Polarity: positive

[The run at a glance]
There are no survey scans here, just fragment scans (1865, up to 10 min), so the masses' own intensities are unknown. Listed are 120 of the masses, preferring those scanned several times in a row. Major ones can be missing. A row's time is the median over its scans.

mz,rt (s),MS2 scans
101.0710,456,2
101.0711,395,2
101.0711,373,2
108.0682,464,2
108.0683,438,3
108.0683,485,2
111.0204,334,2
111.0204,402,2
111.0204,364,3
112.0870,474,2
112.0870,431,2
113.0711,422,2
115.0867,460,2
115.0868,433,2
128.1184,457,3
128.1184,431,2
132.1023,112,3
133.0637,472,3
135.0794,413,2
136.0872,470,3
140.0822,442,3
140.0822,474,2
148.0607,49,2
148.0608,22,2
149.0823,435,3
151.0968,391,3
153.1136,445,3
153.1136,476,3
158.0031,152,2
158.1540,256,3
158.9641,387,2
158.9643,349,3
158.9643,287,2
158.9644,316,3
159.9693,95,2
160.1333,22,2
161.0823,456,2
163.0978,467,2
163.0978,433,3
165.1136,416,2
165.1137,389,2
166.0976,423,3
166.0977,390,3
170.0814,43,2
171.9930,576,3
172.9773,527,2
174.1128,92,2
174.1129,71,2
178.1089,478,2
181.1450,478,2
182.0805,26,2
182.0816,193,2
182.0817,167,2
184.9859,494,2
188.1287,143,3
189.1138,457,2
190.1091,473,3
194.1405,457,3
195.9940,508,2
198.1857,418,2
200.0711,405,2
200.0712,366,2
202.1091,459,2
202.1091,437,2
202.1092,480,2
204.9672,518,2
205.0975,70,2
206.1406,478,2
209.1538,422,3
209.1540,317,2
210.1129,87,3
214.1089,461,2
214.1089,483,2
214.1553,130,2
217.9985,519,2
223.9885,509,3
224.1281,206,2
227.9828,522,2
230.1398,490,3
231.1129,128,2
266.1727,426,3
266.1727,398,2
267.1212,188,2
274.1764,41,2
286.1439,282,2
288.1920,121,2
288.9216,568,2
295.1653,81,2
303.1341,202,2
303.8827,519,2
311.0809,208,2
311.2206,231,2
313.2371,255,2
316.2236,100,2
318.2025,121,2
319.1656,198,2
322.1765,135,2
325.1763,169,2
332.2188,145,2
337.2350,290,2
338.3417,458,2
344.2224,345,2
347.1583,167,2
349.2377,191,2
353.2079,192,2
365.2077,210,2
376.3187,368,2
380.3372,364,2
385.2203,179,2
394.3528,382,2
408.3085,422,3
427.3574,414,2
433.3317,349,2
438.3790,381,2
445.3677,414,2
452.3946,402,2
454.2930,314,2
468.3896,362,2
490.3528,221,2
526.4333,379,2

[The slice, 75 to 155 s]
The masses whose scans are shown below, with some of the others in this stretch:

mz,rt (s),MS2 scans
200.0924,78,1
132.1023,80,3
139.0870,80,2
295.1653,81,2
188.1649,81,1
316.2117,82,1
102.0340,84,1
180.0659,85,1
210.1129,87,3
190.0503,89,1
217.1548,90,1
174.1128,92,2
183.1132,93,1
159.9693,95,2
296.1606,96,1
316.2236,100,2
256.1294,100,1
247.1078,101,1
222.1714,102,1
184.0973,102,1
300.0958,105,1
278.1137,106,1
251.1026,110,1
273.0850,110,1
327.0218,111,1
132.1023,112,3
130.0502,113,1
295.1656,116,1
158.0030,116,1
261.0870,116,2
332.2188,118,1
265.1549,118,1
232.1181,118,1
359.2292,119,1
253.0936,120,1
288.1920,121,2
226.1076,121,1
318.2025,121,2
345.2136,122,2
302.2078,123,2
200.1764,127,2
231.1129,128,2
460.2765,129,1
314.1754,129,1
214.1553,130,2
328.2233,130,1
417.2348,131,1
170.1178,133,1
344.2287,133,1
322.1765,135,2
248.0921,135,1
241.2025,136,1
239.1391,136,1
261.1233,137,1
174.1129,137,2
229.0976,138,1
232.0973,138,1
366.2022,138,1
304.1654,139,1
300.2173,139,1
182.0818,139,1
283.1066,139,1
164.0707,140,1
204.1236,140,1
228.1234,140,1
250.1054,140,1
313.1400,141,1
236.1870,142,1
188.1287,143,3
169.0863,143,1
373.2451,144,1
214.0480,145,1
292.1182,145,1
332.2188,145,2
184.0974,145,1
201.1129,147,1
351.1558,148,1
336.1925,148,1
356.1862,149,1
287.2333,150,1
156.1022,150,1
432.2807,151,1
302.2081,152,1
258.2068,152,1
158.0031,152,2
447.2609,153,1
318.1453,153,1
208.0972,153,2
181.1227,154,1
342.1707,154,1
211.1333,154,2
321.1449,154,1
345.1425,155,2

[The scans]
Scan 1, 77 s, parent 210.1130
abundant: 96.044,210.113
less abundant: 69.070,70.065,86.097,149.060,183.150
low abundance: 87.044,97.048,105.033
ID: The ion is C11H16NO3+.
Peak formulas, by exact mass: 69.070: C5H9+; 70.065: C4H8N+; 86.097: C5H12N+; 87.044: C4H7O2+; 96.044: C5H6NO+; 105.033: C7H5O+; 149.060: C9H9O2+; 210.113: C11H16NO3+ precursor

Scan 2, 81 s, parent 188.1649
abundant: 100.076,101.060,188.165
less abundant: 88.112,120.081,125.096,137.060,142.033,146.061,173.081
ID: Likely formula C10H21NO2 ([M+H]+, ion C10H22NO2+).
Peak formulas, by exact mass: 88.112: C5H14N+; 100.076: C5H10NO+; 101.060: C5H9O2+; 125.096: C8H13O+; 188.165: C10H22NO2+ precursor

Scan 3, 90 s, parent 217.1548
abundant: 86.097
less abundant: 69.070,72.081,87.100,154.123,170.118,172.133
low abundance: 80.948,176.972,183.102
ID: Likely formula C10H20N2O3 ([M+H]+, ion C10H21N2O3+). Class: Carboxylic acids and derivatives.
Peak formulas, by exact mass: 69.070: C5H9+; 72.081: C4H10N+; 86.097: C5H12N+; 154.123: C9H16NO+; 170.118: C9H16NO2+; 172.133: C9H18NO2+

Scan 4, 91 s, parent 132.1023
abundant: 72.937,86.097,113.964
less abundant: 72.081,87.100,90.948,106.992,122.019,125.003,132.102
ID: Likely formula C6H13NO2 ([M+H]+, ion C6H14NO2+). Class: Carboxylic acids and derivatives.
Candidates for C6H13NO2 [M+H]+, with the chance of each: Leucine, CC(C)CC(N)C(=O)O (0.29); Isoleucine, CCC(C)C(N)C(=O)O (0.12); Norleucine, CCCCC(N)C(=O)O (0.05); other (0.54)
Peak formulas, by exact mass: 72.081: C4H10N+; 86.097: C5H12N+; 132.102: C6H14NO2+ precursor

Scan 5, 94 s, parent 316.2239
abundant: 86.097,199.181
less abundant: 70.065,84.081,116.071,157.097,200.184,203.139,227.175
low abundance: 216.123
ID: Likely formula C15H29N3O4 ([M+H]+, ion C15H30N3O4+).
Candidates for C15H29N3O4 [M+H]+, with the chance of each: Ile-Ile-Ala, CCC(C)C(N)C(=O)NC(C(=O)NC(C)C(=O)O)C(C)CC (0.08); Leu-Leu-Ala, CC(C)CC(N)C(=O)NC(CC(C)C)C(=O)NC(C)C(=O)O (0.06); Ile-Leu-Ala, CCC(C)C(N)C(=O)NC(CC(C)C)C(=O)NC(C)C(=O)O (0.06); Leu-Ile-Ala, CCC(C)C(NC(=O)C(N)CC(C)C)C(=O)NC(C)C(=O)O (0.05); other (0.75)
Peak formulas, by exact mass: 70.065: C4H8N+; 84.081: C5H10N+; 86.097: C5H12N+; 116.071: C5H10NO2+; 157.097: C7H13N2O2+; 199.181: C11H23N2O+; 203.139: C9H19N2O3+; 216.123: C10H18NO4+; 227.175: C12H23N2O2+

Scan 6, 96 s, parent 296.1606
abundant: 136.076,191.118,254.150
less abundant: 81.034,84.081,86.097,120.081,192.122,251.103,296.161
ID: Ion formula probably C14H22N3O4+.
Candidates for C14H18N2O4 [M+NH4]+, with the chance of each: 2-(2-acetamidopropanoylamino)-3-phenylpropanoic acid, CC(=O)NC(C)C(=O)NC(Cc1ccccc1)C(=O)O (0.15); other (0.85)
Peak formulas, by exact mass: 81.034: C5H5O+; 84.081: C5H10N+; 86.097: C5H12N+; 120.081: C8H10N+; 136.076: C8H10NO+; 191.118: C11H15N2O+; 251.103: C12H15N2O4+; 254.150: C12H20N3O3+; 296.161: C14H22N3O4+ precursor

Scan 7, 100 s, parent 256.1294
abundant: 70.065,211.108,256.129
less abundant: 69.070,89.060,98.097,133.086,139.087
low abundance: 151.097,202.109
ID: The ion is C11H18N3O4+.
Peak formulas, by exact mass: 69.070: C5H9+; 70.065: C4H8N+; 89.060: C4H9O2+; 98.097: C6H12N+; 133.086: C6H13O3+; 139.087: C7H11N2O+; 151.097: C6H15O4+; 211.108: C10H15N2O3+; 256.129: C11H18N3O4+ precursor

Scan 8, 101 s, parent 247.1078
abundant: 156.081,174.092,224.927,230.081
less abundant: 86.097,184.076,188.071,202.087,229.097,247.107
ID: Likely formula C13H14N2O3 ([M+H]+, ion C13H15N2O3+).
Candidates for C13H14N2O3 [M+H]+, with the chance of each: O=C(O)C1Cc2c([nH]c3ccccc23)C(CO)N1 (0.43); 2-amino-5-(1H-indol-3-yl)-4-oxopentanoic acid, NC(CC(=O)Cc1c[nH]c2ccccc12)C(=O)O (0.04); other (0.53)
Peak formulas, by exact mass: 156.081: C11H10N+; 174.092: C11H12NO+; 184.076: C12H10NO+; 188.071: C11H10NO2+; 202.087: C12H12NO2+; 229.097: C13H13N2O2+; 230.081: C13H12NO3+; 247.107: C13H15N2O3+ precursor

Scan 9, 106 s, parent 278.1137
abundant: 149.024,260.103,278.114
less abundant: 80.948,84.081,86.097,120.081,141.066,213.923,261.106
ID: Ion formula probably C13H16N3O4+.
Peak formulas, by exact mass: 84.081: C5H10N+; 86.097: C5H12N+; 120.081: C8H10N+; 141.066: C6H9N2O2+; 149.024: C8H5O3+; 260.103: C13H14N3O3+; 278.114: C13H16N3O4+ precursor

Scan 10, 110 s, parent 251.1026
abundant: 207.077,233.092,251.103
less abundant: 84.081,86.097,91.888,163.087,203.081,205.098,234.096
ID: The ion is C12H15N2O4+.
Peak formulas, by exact mass: 84.081: C5H10N+; 163.087: C9H11N2O+; 203.081: C11H11N2O2+; 205.098: C11H13N2O2+; 207.077: C10H11N2O3+; 233.092: C12H13N2O3+; 251.103: C12H15N2O4+ precursor

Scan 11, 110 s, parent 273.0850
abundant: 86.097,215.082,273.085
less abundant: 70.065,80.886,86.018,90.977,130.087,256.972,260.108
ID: Ion formula probably C12H14N2NaO4+.

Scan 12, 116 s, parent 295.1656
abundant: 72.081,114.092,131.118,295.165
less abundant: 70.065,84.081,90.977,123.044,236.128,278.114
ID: Likely formula C15H22N2O4 ([M+H]+, ion C15H23N2O4+).
Candidates for C15H22N2O4 [M+H]+, with the chance of each: CC(=O)NCCCCNC(=O)CCc1ccc(O)c(O)c1 (in silico) (0.22); other (0.78)
Peak formulas, by exact mass: 70.065: C4H8N+; 72.081: C4H10N+; 84.081: C5H10N+; 114.092: C6H12NO+; 123.044: C7H7O2+; 131.118: C6H15N2O+; 236.128: C13H18NO3+; 295.165: C15H23N2O4+ precursor

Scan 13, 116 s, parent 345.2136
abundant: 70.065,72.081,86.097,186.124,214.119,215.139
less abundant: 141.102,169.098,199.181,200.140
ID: Likely formula C15H28N4O5 ([M+H]+, ion C15H29N4O5+).
Peak formulas, by exact mass: 70.065: C4H8N+; 72.081: C4H10N+; 86.097: C5H12N+; 141.102: C7H13N2O+; 169.098: C8H13N2O2+; 186.124: C8H16N3O2+; 199.181: C11H23N2O+; 200.140: C9H18N3O2+; 214.119: C9H16N3O3+; 215.139: C10H19N2O3+

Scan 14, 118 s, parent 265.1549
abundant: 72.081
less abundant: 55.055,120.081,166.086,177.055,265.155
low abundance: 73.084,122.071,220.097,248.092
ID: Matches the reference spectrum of Valylphenylalanine. Formula C14H20N2O3, ion [M+H]+, structure CC(C)C(N)C(=O)NC(Cc1ccccc1)C(=O)O.
Peak formulas, by exact mass: 55.055: C4H7+; 72.081: C4H10N+ valine immonium; 120.081: C8H10N+ phenylalanine immonium; 166.086: C9H12NO2+ from *NC(Cc1ccccc1)C(=O)O; 265.155: C14H21N2O3+ precursor

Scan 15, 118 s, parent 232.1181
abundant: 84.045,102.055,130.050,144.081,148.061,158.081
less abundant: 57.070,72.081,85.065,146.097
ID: Likely formula C10H17NO5 ([M+H]+, ion C10H18NO5+).
Candidates for C10H17NO5 [M+H]+, with the chance of each: CC(C)CC(=O)NC(CCC(=O)O)C(=O)O (0.19); Glu-C5:0, CCCCC(=O)NC(CCC(=O)O)C(=O)O (in silico) (0.06); other (0.75)
Peak formulas, by exact mass: 57.070: C4H9+; 72.081: C4H10N+; 84.045: C4H6NO+; 85.065: C5H9O+; 102.055: C4H8NO2+; 130.050: C5H8NO3+; 148.061: C5H10NO4+; 158.081: C7H12NO3+

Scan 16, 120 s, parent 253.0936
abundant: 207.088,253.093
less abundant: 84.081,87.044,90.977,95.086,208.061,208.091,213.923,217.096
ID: Likely formula C10H12N4O4 ([M+H]+, ion C10H13N4O4+).
Peak formulas, by exact mass: 84.081: C5H10N+; 87.044: C4H7O2+; 95.086: C7H11+; 207.088: C9H11N4O2+; 253.093: C10H13N4O4+ precursor

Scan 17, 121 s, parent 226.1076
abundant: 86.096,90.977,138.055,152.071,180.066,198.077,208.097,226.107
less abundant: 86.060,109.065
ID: The ion is C11H16NO4+.
Peak formulas, by exact mass: 86.060: C4H8NO+; 86.096: C5H12N+; 109.065: C7H9O+; 138.055: C7H8NO2+; 152.071: C8H10NO2+; 180.066: C9H10NO3+; 198.077: C9H12NO4+; 208.097: C11H14NO3+; 226.107: C11H16NO4+ precursor

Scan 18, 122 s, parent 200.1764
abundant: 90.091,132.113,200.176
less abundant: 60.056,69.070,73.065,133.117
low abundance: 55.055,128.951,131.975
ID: Likely formula C10H21N3O ([M+H]+, ion C10H22N3O+).
Candidates for C10H21N3O [M+H]+, with the chance of each: CC(C)=CCNC(=N)NCCCCO (in silico) (0.13); CC(C)=CCN(CCCCO)C(=N)N (in silico) (0.03); other (0.84)
Peak formulas, by exact mass: 69.070: C5H9+; 73.065: C4H9O+; 90.091: C4H12NO+; 132.113: C5H14N3O+; 200.176: C10H22N3O+ precursor

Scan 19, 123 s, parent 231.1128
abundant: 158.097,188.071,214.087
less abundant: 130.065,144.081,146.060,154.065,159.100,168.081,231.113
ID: Neutral formula C13H14N2O2 ([M+H]+); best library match Tetrahydroharman-3-carboxylic acid, SMILES CC1NC(C(=O)O)Cc2c1[nH]c1ccccc21.
Peak formulas, by exact mass: 130.065: C9H8N+ indolylmethyl (quinolinium); 144.081: C10H10N+; 146.060: C9H8NO+; 154.065: C11H8N+; 158.097: C11H12N+; 168.081: C12H10N+; 188.071: C11H10NO2+; 214.087: C13H12NO2+; 231.113: C13H15N2O2+ precursor

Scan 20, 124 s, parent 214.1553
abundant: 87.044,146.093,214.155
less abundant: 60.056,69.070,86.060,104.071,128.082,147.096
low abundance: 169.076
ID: Likely formula C10H19N3O2 ([M+H]+, ion C10H20N3O2+).
Candidates for C10H19N3O2 [M+H]+, with the chance of each: CC(C)=CCNC(N)=NCCCC(=O)O (0.21); N-(3-carboxypropyl)-N-(3-methyl-2-butenyl) guanidine, CC(C)=CCN(CCCC(=O)O)C(=N)N (0.10); CC(C)=CCOC(=O)CCCN=C(N)N (in silico) (0.06); other (0.63)
Peak formulas, by exact mass: 69.070: C5H9+; 86.060: C4H8NO+; 87.044: C4H7O2+; 104.071: C4H10NO2+; 128.082: C5H10N3O+; 146.093: C5H12N3O2+; 214.155: C10H20N3O2+ precursor

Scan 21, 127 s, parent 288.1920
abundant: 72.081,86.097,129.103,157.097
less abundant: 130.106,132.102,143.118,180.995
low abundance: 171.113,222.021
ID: Likely formula C13H25N3O4 ([M+H]+, ion C13H26N3O4+).
Candidates for C13H25N3O4 [M+H]+, with the chance of each: Gly-Val-Leu, CC(C)CC(NC(=O)C(NC(=O)CN)C(C)C)C(=O)O (0.32); Gly-Val-Ile, CCC(C)C(NC(=O)C(NC(=O)CN)C(C)C)C(=O)O (0.07); other (0.61)
Peak formulas, by exact mass: 72.081: C4H10N+; 86.097: C5H12N+; 129.103: C6H13N2O+; 132.102: C6H14NO2+; 143.118: C7H15N2O+; 157.097: C7H13N2O2+

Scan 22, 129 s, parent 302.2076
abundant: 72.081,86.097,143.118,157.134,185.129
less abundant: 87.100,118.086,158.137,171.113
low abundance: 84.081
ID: Likely formula C14H27N3O4 ([M+H]+, ion C14H28N3O4+).
Peak formulas, by exact mass: 72.081: C4H10N+; 84.081: C5H10N+; 86.097: C5H12N+; 118.086: C5H12NO2+; 143.118: C7H15N2O+; 157.134: C8H17N2O+; 171.113: C8H15N2O2+; 185.129: C9H17N2O2+

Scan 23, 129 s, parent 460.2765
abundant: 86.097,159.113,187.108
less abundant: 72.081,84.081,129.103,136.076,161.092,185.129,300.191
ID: Likely formula C20H37N5O7 ([M+H]+, ion C20H38N5O7+). Class: Carboxylic acids and derivatives.
Candidates for C20H37N5O7 [M+H]+, with the chance of each: CCC(C)C(NC(=O)C(NC(=O)C(N)CO)C(C)C)C(=O)NC(C)C(=O)NC(C)C(=O)O (in silico) (0.11); other (0.89)
Peak formulas, by exact mass: 72.081: C4H10N+; 84.081: C5H10N+; 86.097: C5H12N+; 129.103: C6H13N2O+; 136.076: C8H10NO+; 159.113: C7H15N2O2+; 161.092: C6H13N2O3+; 185.129: C9H17N2O2+; 187.108: C8H15N2O3+; 300.191: C14H26N3O4+

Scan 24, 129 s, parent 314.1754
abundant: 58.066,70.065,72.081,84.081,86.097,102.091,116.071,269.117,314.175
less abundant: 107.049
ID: Likely formula C19H24NO3 ([M]+, ion C19H24NO3+). Class: Isoquinolines and derivatives.
Candidates, with the chance of each: Oblongine, COc1ccc2c(c1O)C(Cc1ccc(O)cc1)[N+](C)(C)CC2 as [M]+ (0.24); Lotusine, COc1cc2c(cc1O)CC[N+](C)(C)C2Cc1ccc(O)cc1 as [M]+ (0.19); Magnocurarine, COc1cc2c(cc1O)C(Cc1ccc([O-])cc1)[N+](C)(C)CC2 as [M]+ (0.04); other (0.53)
Peak formulas, by exact mass: 58.066: C3H8N+; 70.065: C4H8N+; 72.081: C4H10N+; 84.081: C5H10N+; 86.097: C5H12N+; 102.091: C5H12NO+; 107.049: C7H7O+; 116.071: C5H10NO2+; 269.117: C17H17O3+; 314.175: C19H24NO3+ precursor

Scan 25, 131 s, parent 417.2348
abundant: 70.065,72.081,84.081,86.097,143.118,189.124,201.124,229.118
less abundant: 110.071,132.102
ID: Likely formula C18H32N4O7 ([M+H]+, ion C18H33N4O7+).
Peak formulas, by exact mass: 70.065: C4H8N+; 72.081: C4H10N+; 84.081: C5H10N+; 86.097: C5H12N+; 110.071: C5H8N3+; 132.102: C6H14NO2+; 143.118: C7H15N2O+; 189.124: C8H17N2O3+; 201.124: C9H17N2O3+; 229.118: C10H17N2O4+

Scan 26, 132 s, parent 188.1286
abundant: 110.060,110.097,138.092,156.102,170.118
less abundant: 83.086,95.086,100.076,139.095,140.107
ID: Likely formula C9H17NO3 ([M+H]+, ion C9H18NO3+).
Peak formulas, by exact mass: 83.086: C6H11+; 95.086: C7H11+; 100.076: C5H10NO+; 110.060: C6H8NO+; 110.097: C7H12N+; 138.092: C8H12NO+; 140.107: C8H14NO+; 156.102: C8H14NO2+; 170.118: C9H16NO2+

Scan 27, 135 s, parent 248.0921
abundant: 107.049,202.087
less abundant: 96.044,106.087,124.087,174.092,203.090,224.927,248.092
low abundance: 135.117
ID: Ion formula probably C13H14NO4+.
Peak formulas, by exact mass: 96.044: C5H6NO+; 107.049: C7H7O+; 174.092: C11H12NO+; 202.087: C12H12NO2+; 248.092: C13H14NO4+ precursor

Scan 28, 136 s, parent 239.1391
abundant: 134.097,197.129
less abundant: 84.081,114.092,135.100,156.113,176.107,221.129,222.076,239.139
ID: Likely formula C12H18N2O3 ([M+H]+, ion C12H19N2O3+). Class: Carboxylic acids and derivatives.
Candidates for C12H18N2O3 [M+H]+, with the chance of each: CC(=O)NC(CCCCn1cccc1)C(=O)O (in silico) (0.13); CC(=O)c1cccn1CCCCC(N)C(=O)O (in silico) (0.06); other (0.81)
Peak formulas, by exact mass: 84.081: C5H10N+; 114.092: C6H12NO+; 134.097: C9H12N+; 176.107: C11H14NO+; 197.129: C10H17N2O2+; 221.129: C12H17N2O2+; 239.139: C12H19N2O3+ precursor

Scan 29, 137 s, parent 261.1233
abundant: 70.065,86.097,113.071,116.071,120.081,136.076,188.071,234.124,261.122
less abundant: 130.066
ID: Likely formula C14H16N2O3 ([M+H]+, ion C14H17N2O3+).
Peak formulas, by exact mass: 70.065: C4H8N+; 86.097: C5H12N+; 113.071: C5H9N2O+; 116.071: C5H10NO2+; 120.081: C8H10N+; 130.066: C9H8N+; 136.076: C8H10NO+; 188.071: C11H10NO2+; 261.122: C14H17N2O3+ precursor

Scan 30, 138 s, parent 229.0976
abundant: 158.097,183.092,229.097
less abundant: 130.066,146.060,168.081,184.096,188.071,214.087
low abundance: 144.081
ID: The ion is C13H13N2O2+.
Peak formulas, by exact mass: 130.066: C9H8N+; 144.081: C10H10N+; 146.060: C9H8NO+; 158.097: C11H12N+; 168.081: C12H10N+; 183.092: C12H11N2+; 188.071: C11H10NO2+; 229.097: C13H13N2O2+ precursor

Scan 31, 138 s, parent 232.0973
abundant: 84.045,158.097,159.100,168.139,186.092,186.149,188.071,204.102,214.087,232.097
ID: The ion is C13H14NO3+.
Peak formulas, by exact mass: 84.045: C4H6NO+; 158.097: C11H12N+; 186.092: C12H12NO+; 188.071: C11H10NO2+; 204.102: C12H14NO2+; 214.087: C13H12NO2+; 232.097: C13H14NO3+ precursor

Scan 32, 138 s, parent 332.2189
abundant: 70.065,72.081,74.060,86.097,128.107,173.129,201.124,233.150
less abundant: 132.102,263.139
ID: Likely formula C15H29N3O5 ([M+H]+, ion C15H30N3O5+).
Candidates for C15H29N3O5 [M+H]+, with the chance of each: Val-Thr-Leu, CC(C)CC(NC(=O)C(NC(=O)C(N)C(C)C)C(C)O)C(=O)O (0.13); Val-Thr-Ile, CCC(C)C(NC(=O)C(NC(=O)C(N)C(C)C)C(C)O)C(=O)O (0.05); other (0.82)
Peak formulas, by exact mass: 70.065: C4H8N+; 72.081: C4H10N+; 74.060: C3H8NO+; 86.097: C5H12N+; 128.107: C7H14NO+; 132.102: C6H14NO2+; 173.129: C8H17N2O2+; 201.124: C9H17N2O3+; 233.150: C10H21N2O4+

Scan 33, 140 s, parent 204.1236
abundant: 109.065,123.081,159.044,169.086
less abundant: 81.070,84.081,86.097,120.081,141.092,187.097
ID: Likely formula C9H14O4 ([M+NH4]+, ion C9H18NO4+).
Candidates for C9H14O4 [M+NH4]+, with the chance of each: 1,1-Cyclopentanediacetic acid, O=C(O)CC1(CC(=O)O)CCCC1 (0.18); other (0.82)
Peak formulas, by exact mass: 81.070: C6H9+; 109.065: C7H9O+; 123.081: C8H11O+; 141.092: C8H13O2+; 169.086: C9H13O3+; 187.097: C9H15O4+

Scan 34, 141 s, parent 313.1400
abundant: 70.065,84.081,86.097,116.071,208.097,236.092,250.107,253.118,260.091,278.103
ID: Ion formula probably C14H21N2O6+.
Peak formulas, by exact mass: 70.065: C4H8N+; 84.081: C5H10N+; 86.097: C5H12N+; 116.071: C5H10NO2+; 208.097: C11H14NO3+; 236.092: C12H14NO4+; 250.107: C13H16NO4+; 253.118: C12H17N2O4+; 260.091: C14H14NO4+; 278.103: C14H16NO5+

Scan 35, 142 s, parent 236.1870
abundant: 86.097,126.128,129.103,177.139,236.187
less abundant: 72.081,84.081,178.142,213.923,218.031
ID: Ion formula probably C12H22N5+. The call may need more than this one scan.
Peak formulas, by exact mass: 72.081: C4H10N+; 84.081: C5H10N+; 86.097: C5H12N+; 126.128: C8H16N+; 177.139: C11H17N2+; 236.187: C12H22N5+ precursor

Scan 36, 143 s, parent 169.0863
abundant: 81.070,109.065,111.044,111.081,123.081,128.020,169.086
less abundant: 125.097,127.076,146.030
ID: Elutes with scan 33, and together they fit one molecule, C9H14O4, as [M+NH4]+ there and [M+H-H2O]+ here. That would make the ion C9H13O3+.
Peak formulas, by exact mass: 81.070: C6H9+; 109.065: C7H9O+; 111.044: C6H7O2+; 111.081: C7H11O+; 123.081: C8H11O+; 125.097: C8H13O+; 127.076: C7H11O2+; 169.086: C9H13O3+ precursor

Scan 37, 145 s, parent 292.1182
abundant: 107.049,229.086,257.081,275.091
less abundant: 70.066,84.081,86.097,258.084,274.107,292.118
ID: The ion is C15H18NO5+.
Peak formulas, by exact mass: 70.066: C4H8N+; 84.081: C5H10N+; 86.097: C5H12N+; 107.049: C7H7O+; 229.086: C14H13O3+; 257.081: C15H13O4+; 274.107: C15H16NO4+; 275.091: C15H15O5+; 292.118: C15H18NO5+ precursor

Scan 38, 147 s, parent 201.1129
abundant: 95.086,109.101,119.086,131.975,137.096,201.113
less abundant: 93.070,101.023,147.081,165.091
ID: The ion is C10H17O4+.
Peak formulas, by exact mass: 93.070: C7H9+; 95.086: C7H11+; 101.023: C4H5O3+; 109.101: C8H13+; 119.086: C9H11+; 137.096: C9H13O+; 147.081: C10H11O+; 165.091: C10H13O2+; 201.113: C10H17O4+ precursor

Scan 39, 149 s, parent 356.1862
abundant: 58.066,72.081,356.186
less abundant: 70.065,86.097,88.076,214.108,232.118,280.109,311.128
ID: The ion is C21H26NO4+.
Peak formulas, by exact mass: 58.066: C3H8N+; 70.065: C4H8N+; 72.081: C4H10N+; 86.097: C5H12N+; 88.076: C4H10NO+; 214.108: C10H16NO4+; 311.128: C19H19O4+; 356.186: C21H26NO4+ precursor

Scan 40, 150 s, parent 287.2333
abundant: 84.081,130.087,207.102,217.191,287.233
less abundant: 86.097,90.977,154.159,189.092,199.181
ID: By mass alone: 154.159 C10H20N+, 130.087 C6H12NO2+, 86.097 C5H12N+, 84.081 C5H10N+. Commonly read as 86.097 (leucine or isoleucine immonium), 84.081 (lysine or pipecolate immonium), though other structures fit.

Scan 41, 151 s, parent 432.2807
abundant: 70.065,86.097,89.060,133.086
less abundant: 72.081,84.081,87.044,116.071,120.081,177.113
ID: The ion is C18H42NO10+.
Peak formulas, by exact mass: 87.044: C4H7O2+; 89.060: C4H9O2+; 133.086: C6H13O3+; 177.113: C8H17O4+

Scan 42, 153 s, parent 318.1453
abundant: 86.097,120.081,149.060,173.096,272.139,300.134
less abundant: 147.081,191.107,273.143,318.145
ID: The ion is C16H20N3O4+.
Peak formulas, by exact mass: 86.097: C5H12N+; 120.081: C8H10N+; 147.081: C10H11O+; 149.060: C9H9O2+; 173.096: C12H13O+; 191.107: C12H15O2+; 272.139: C15H18N3O2+; 300.134: C16H18N3O3+; 318.145: C16H20N3O4+ precursor

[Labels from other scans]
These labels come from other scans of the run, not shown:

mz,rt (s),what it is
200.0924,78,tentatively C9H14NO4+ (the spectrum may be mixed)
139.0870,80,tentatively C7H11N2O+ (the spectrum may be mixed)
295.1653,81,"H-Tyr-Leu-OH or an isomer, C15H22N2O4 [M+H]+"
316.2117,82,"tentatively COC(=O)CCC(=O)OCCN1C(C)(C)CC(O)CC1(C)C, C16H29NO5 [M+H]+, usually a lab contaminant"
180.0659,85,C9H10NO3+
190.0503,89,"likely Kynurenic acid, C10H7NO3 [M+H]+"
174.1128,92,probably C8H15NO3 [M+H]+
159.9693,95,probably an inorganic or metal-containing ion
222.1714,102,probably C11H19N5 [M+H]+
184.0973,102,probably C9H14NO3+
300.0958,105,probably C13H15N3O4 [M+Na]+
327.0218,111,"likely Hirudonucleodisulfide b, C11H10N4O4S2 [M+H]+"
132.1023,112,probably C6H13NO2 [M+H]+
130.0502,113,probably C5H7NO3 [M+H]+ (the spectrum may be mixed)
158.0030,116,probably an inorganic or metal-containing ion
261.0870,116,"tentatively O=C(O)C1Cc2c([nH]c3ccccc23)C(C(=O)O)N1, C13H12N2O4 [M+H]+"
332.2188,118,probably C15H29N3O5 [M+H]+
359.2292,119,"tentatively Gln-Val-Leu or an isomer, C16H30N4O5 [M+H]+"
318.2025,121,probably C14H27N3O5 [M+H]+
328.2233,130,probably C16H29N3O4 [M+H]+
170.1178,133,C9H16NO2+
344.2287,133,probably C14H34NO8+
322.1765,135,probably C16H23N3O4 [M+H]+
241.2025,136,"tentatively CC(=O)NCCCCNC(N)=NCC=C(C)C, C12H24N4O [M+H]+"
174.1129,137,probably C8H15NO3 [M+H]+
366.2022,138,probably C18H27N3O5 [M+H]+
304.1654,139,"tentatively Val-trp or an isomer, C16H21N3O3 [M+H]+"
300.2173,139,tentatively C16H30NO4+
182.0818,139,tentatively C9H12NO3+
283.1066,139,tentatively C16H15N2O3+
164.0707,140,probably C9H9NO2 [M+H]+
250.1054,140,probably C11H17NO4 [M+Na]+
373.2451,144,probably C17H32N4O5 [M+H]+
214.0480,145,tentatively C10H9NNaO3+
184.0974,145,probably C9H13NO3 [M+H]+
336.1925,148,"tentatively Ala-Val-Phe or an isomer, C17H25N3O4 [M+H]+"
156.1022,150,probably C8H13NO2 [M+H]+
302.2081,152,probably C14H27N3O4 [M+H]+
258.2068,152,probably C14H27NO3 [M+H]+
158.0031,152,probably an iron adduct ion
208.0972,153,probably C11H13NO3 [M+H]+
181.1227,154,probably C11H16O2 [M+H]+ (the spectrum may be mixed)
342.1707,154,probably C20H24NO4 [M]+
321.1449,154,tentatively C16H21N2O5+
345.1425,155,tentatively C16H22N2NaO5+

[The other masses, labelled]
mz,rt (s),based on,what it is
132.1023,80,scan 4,probably C6H13NO2 [M+H]+
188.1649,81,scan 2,probably C10H21NO2 [M+H]+
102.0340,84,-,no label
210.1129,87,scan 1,C11H16NO3+
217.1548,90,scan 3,probably C10H20N2O3 [M+H]+
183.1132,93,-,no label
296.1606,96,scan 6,tentatively C14H22N3O4+
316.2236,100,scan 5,probably C15H29N3O4 [M+H]+
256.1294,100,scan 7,C11H18N3O4+
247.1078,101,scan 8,probably C13H14N2O3 [M+H]+
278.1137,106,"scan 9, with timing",probably [M+H]+ of the molecule that gives 300.0958 (C13H15N3O4)
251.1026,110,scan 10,C12H15N2O4+
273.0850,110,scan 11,tentatively C12H14N2NaO4+
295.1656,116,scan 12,probably C15H22N2O4 [M+H]+
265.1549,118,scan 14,"putatively Valylphenylalanine, C14H20N2O3 [M+H]+"
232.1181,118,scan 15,probably C10H17NO5 [M+H]+
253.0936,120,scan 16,probably C10H12N4O4 [M+H]+
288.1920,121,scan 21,probably C13H25N3O4 [M+H]+
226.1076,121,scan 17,C11H16NO4+
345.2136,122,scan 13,probably C15H28N4O5 [M+H]+
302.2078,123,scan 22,probably C14H27N3O4 [M+H]+
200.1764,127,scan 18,probably C10H21N3O [M+H]+
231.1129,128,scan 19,"putatively Tetrahydroharman-3-carboxylic acid, C13H14N2O2 [M+H]+"
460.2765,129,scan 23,probably C20H37N5O7 [M+H]+
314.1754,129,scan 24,probably C19H24NO3 [M]+
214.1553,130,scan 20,probably C10H19N3O2 [M+H]+
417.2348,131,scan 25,probably C18H32N4O7 [M+H]+
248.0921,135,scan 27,tentatively C13H14NO4+
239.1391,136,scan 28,probably C12H18N2O3 [M+H]+
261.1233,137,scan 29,probably C14H16N2O3 [M+H]+
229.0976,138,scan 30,C13H13N2O2+
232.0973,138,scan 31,C13H14NO3+
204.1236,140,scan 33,probably C9H14O4 [M+NH4]+
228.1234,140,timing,probably [M+H]+ of the molecule that gives 250.1054 (C11H17NO4)
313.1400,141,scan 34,tentatively C14H21N2O6+
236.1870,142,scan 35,tentatively C12H22N5+
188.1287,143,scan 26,probably C9H17NO3 [M+H]+
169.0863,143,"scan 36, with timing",probably [M+H-H2O]+ of the molecule that gives 204.1236 (C9H14O4)
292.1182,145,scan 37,C15H18NO5+
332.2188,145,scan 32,probably C15H29N3O5 [M+H]+
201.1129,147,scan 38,C10H17O4+
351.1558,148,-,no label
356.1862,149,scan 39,C21H26NO4+
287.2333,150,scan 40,no label
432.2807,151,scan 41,C18H42NO10+
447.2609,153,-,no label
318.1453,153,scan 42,C16H20N3O4+
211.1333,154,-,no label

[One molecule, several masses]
- At 105 s, 2 masses probably come from one molecule, C13H15N3O4: 300.0958 [M+Na]+ and 278.1137 [M+H]+.
- At 140 s, 2 masses probably come from one molecule, C9H14O4: 204.1236 [M+NH4]+ and 169.0863 [M+H-H2O]+.
- At 140 s, 2 masses probably come from one molecule, C11H17NO4: 250.1054 [M+Na]+ and 228.1234 [M+H]+.